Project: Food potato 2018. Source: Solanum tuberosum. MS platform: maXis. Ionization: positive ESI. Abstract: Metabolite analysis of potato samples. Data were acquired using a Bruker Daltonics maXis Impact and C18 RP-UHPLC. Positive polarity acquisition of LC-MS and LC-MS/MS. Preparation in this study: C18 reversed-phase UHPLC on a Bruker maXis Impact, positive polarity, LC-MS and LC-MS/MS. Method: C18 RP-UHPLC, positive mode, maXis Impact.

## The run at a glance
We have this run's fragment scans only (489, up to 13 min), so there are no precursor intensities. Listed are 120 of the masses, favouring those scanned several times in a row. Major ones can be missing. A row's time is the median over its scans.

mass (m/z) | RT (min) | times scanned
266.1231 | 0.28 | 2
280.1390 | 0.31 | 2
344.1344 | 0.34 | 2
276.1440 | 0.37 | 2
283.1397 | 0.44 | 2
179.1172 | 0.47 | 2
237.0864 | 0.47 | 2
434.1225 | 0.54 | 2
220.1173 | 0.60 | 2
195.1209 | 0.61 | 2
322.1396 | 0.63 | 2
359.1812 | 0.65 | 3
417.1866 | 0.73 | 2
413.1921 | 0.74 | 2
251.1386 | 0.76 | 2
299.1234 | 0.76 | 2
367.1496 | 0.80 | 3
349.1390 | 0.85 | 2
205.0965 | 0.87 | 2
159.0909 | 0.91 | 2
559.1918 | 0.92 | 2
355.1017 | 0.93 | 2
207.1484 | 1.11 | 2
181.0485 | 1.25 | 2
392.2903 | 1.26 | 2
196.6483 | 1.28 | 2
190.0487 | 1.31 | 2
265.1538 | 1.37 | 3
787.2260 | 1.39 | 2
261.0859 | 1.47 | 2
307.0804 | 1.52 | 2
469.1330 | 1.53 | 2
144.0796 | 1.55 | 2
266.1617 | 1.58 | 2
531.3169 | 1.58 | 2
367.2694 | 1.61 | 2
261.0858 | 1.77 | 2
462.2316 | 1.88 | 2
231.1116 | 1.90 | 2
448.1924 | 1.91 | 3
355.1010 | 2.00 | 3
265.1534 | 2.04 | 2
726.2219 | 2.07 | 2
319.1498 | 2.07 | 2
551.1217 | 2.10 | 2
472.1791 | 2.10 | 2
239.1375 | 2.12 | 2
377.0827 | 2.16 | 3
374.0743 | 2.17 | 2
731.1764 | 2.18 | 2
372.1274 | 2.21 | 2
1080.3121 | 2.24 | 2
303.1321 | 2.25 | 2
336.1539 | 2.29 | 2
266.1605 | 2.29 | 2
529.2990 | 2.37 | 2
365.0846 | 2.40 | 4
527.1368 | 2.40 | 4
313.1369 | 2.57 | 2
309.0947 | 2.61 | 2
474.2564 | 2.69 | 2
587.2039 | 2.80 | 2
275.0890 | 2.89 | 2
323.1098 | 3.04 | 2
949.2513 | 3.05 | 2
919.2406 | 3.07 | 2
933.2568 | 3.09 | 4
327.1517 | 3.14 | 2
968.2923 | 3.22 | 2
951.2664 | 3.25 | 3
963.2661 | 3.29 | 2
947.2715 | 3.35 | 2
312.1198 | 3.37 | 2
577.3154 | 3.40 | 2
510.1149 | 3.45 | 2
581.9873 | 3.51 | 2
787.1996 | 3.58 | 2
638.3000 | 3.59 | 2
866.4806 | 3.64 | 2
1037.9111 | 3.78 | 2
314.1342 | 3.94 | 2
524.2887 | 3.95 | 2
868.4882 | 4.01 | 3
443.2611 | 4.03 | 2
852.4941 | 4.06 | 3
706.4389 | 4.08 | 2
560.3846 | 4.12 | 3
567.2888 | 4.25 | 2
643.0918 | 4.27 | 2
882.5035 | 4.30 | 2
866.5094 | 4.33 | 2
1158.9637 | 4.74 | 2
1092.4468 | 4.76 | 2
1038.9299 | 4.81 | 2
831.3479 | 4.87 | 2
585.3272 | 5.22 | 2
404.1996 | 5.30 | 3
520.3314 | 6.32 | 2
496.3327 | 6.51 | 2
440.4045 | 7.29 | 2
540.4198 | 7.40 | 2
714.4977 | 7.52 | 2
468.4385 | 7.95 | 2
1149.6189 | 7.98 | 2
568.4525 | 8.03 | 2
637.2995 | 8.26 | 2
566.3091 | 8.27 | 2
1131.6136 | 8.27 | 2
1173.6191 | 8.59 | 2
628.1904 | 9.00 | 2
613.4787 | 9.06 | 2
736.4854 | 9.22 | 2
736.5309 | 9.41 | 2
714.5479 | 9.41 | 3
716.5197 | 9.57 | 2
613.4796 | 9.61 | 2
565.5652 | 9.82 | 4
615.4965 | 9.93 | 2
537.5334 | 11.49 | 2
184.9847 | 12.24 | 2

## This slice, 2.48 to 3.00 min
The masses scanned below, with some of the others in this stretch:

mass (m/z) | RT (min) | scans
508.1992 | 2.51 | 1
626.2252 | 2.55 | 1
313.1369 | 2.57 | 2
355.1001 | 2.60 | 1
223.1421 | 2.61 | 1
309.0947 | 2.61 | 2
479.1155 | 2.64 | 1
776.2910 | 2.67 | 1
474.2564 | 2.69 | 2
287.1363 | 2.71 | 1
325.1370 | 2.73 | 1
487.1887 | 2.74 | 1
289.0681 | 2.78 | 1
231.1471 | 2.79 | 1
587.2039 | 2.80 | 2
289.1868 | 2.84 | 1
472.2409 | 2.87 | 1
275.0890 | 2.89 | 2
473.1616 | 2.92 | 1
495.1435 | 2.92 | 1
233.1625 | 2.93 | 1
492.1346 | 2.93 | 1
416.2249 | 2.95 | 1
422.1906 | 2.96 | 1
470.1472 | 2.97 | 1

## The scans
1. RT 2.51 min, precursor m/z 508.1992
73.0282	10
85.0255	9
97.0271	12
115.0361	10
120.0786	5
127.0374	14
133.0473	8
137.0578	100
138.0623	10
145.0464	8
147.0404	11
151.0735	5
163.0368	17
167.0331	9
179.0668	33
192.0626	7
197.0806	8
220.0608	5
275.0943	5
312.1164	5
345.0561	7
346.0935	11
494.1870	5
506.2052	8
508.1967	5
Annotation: C21H34NO13+; most likely C21H30O13 as [M+NH4]+. No structure assigned. (p = 0.94) Class: Organooxygen compounds.

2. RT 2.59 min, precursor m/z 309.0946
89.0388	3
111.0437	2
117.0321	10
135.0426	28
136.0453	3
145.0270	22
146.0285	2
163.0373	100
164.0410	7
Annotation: Assigned product ions: 163.0373 C9H7O3+, 135.0426 C8H7O2+. Composition C15H17O7+; not identified further. (p = 1.00) Class: Cinnamic acids and derivatives.

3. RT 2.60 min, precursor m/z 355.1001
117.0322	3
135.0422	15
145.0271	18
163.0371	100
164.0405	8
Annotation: Chlorogenic Acid, C16H18O9, [M+H]+, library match (level 2). SMILES O=C(C=Cc1ccc(O)c(O)c1)OC1CC(O)(C(=O)O)CC(O)C1O The spectrum does not separate it from Cryptochlorogenic acid (O=C(C=Cc1ccc(O)c(O)c1)OC1C(O)CC(O)(C(=O)O)CC1O). (Organic oxygen compounds > Organooxygen compounds)

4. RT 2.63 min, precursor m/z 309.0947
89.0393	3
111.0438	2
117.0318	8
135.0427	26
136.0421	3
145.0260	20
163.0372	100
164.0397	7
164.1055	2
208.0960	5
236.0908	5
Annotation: Fragments: 163.0372 C9H7O3+, 145.0260 C9H5O2+, 135.0427 C8H7O2+. Composition C15H17O7+; not identified further. (p = 1.00) Class: Cinnamic acids and derivatives.

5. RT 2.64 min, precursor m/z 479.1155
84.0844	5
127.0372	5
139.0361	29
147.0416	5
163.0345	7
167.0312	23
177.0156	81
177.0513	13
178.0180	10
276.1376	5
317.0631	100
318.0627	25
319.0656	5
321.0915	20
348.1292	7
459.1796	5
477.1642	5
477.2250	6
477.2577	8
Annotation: Composition C22H23O12+; not identified further. (p = 1.00)

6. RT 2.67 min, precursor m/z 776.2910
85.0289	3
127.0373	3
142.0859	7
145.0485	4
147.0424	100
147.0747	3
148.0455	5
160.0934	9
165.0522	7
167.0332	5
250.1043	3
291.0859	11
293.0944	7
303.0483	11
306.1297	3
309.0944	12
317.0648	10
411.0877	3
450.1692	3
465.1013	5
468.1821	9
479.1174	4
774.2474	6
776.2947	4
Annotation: Composition C34H50NO19+; not identified further. (p = 0.94)

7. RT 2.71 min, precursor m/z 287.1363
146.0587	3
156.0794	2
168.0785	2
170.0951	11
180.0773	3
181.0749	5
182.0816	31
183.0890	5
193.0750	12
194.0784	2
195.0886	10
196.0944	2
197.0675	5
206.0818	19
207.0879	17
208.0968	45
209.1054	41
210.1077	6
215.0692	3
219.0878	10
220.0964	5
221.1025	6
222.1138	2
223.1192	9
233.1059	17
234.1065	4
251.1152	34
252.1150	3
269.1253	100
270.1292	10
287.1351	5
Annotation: Peaks explained: 269.1253 C16H17N2O2+, 251.1152 C16H15N2O+, 209.1054 C14H13N2+, 208.0968 C11H14NO3+. C16H19N2O3+; most likely C16H18N2O3 as [M+H]+. No structure assigned. (p = 1.00). Class: Harmala alkaloids.
Structure candidates for C16H18N2O3 [M+H]+, most likely first:
  5-(9H-pyrido[3,4-b]indol-1-yl)pentane-1,2,5-triol, OCC(O)CCC(O)c1nccc2c1[nH]c1ccccc12 (in silico): 0.07
  CC(C(O)CO)C(O)c1nccc2c1[nH]c1ccccc12 (in silico): 0.05
  OCC(O)C(O)CCc1nccc2c1[nH]c1ccccc12 (in silico): 0.03
  other: 0.85

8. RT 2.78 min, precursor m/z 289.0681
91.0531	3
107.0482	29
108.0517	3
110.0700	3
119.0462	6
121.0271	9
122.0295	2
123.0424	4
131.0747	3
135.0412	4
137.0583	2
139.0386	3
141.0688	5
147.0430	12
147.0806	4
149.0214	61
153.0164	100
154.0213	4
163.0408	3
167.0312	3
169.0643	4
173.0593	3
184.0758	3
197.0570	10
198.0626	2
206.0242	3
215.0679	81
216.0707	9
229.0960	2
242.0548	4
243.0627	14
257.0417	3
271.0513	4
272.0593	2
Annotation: Peaks explained: 215.0679 C13H11O3+, 153.0164 C7H5O4+. C15H13O6+; most likely C15H12O6 as [M+H]+. No structure assigned. (p = 0.99).
Structure candidates for C15H12O6 [M+H]+, most likely first:
  Dihydrokaempferol, O=C1c2c(O)cc(O)cc2OC(c2ccc(O)cc2)C1O: 0.23
  2-hydroxy-2,3-dihydrogenistein, O=C1c2c(O)cc(O)cc2OC(O)C1c1ccc(O)cc1: 0.04
  other: 0.73

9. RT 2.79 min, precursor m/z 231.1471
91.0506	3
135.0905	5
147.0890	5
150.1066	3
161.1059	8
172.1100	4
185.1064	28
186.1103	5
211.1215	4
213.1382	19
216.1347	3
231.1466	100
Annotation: Best formula C14H18N2O as [M+H]+; not identified further.

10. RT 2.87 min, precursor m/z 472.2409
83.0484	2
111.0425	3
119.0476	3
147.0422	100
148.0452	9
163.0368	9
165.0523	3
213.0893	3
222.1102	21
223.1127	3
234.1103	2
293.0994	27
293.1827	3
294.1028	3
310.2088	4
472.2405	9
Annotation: [M+H]+ of C25H33N3O6; best candidate, uncertain: O=C(C=Cc1ccc(O)c(O)c1)NCCCCNCCCNC(=O)CCc1ccc(O)c(O)c1. (p = 0.58).
Structure candidates for C25H33N3O6 [M+H]+, most likely first:
  O=C(C=Cc1ccc(O)c(O)c1)NCCCCNCCCNC(=O)CCc1ccc(O)c(O)c1: 0.58
  other: 0.42

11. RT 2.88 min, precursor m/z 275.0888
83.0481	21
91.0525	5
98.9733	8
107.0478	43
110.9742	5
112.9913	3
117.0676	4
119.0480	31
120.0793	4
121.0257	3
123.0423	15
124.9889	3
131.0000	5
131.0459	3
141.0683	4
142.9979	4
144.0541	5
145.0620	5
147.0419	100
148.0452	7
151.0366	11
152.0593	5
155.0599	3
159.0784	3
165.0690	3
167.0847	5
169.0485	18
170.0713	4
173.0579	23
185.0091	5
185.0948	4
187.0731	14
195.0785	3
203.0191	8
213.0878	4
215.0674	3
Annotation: No formula scored well. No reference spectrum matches. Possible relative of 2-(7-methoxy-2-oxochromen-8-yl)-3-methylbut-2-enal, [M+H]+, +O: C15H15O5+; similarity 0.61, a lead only.

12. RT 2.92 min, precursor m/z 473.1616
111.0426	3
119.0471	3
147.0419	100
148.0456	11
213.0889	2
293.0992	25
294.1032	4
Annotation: Fragments: 293.0992 C15H17O6+, 147.0419 C9H7O2+. C21H29O12+; most likely C21H28O12 as [M+H]+. No structure assigned. (p = 0.94).
Structure candidates for C21H28O12 [M+H]+, most likely first:
  CC1OC(OCC2OC(O)C(O)C(O)C2O)C(O)C(O)C1OC(=O)C=Cc1ccc(O)cc1 (in silico): 0.10
  CC1OC(OCC2OC(O)C(O)C(O)C2O)C(OC(=O)C=Cc2ccc(O)cc2)C(O)C1O (in silico): 0.05
  other: 0.85

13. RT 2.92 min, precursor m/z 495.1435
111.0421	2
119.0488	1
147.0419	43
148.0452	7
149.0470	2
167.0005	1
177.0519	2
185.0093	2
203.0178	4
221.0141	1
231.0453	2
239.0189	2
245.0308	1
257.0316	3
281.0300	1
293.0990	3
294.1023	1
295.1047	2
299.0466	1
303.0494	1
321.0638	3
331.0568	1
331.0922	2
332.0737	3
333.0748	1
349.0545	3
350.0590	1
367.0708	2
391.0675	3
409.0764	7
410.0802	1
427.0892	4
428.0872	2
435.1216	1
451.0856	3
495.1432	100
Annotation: Elutes with scan 12, and the two masses fit one molecule, C21H28O12, as [M+H]+ there and [M+Na]+ here. The ion is then C21H28NaO12+.

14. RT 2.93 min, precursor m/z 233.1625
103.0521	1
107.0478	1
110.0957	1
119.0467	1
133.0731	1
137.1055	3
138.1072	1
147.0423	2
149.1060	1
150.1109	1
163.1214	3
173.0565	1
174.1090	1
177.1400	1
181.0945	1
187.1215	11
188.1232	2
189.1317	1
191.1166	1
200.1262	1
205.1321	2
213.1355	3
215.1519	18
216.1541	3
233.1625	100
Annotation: Losses from the precursor: H2O to 215.1519, C2H6O to 187.1215. Fragment formulas: 215.1519 C14H19N2+, 187.1215 C12H15N2+, 163.1214 C10H15N2+, 137.1055 C8H13N2+. C14H21N2O+; most likely C14H20N2O as [M+H]+. No structure assigned. (p = 0.82)

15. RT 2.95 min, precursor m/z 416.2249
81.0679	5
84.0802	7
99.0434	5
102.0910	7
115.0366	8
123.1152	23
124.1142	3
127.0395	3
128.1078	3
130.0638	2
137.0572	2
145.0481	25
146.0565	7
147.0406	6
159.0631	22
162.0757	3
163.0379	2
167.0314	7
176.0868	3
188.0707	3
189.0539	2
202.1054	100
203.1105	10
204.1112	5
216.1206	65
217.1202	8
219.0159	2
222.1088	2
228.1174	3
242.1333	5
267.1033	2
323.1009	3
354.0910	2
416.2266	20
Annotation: C20H34NO8+; most likely C20H33NO8 as [M+H]+. No structure assigned. (p = 0.92).
Structure candidates for C20H33NO8 [M+H]+, most likely first:
  COC(=O)CCC(=O)OC1CC(C)(C)N(CCOC(=O)CCC(=O)O)C(C)(C)C1 (in silico): 0.21
  other: 0.79

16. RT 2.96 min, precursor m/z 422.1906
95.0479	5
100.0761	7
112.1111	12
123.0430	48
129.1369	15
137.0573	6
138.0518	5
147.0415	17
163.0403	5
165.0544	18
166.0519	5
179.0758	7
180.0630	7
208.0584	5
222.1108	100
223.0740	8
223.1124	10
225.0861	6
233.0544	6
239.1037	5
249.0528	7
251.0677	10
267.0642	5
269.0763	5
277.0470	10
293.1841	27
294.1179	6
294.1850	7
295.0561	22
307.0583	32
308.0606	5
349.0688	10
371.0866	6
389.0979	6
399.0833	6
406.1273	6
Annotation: By mass alone: 129.1369 C7H17N2+, 112.1111 C7H14N+. No formula scored well. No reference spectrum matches.

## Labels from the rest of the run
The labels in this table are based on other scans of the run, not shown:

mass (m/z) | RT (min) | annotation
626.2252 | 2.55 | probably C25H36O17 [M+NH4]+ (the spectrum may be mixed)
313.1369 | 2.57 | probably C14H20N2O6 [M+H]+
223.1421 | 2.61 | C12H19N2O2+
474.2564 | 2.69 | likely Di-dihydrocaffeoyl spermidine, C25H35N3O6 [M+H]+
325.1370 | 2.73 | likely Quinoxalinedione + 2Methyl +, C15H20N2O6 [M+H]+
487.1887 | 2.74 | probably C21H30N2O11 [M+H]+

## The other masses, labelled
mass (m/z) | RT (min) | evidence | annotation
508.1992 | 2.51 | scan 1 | probably C21H30O13 [M+NH4]+
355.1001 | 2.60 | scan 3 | putatively Chlorogenic Acid or an isomer, C16H18O9 [M+H]+
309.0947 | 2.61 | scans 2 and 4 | C15H17O7+
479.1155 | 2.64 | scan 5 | C22H23O12+
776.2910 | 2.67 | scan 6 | C34H50NO19+
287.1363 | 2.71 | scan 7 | probably C16H18N2O3 [M+H]+
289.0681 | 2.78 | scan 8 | probably C15H12O6 [M+H]+
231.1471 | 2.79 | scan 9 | probably C14H18N2O [M+H]+
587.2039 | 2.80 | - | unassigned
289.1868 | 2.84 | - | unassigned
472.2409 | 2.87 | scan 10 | tentatively O=C(C=Cc1ccc(O)c(O)c1)NCCCCNCCCNC(=O)CCc1ccc(O)c(O)c1, C25H33N3O6 [M+H]+
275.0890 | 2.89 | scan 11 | unassigned
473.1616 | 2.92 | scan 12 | probably C21H28O12 [M+H]+
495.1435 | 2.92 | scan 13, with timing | probably [M+Na]+ of the molecule that gives 473.1616 (C21H28O12)
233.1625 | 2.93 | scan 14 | probably C14H20N2O [M+H]+
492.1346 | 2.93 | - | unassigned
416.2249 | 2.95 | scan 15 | probably C20H33NO8 [M+H]+
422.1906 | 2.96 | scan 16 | unassigned
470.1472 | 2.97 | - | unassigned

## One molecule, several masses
- At 2.92 min, 2 masses probably come from one molecule, C21H28O12: 473.1616 [M+H]+ and 495.1435 [M+Na]+.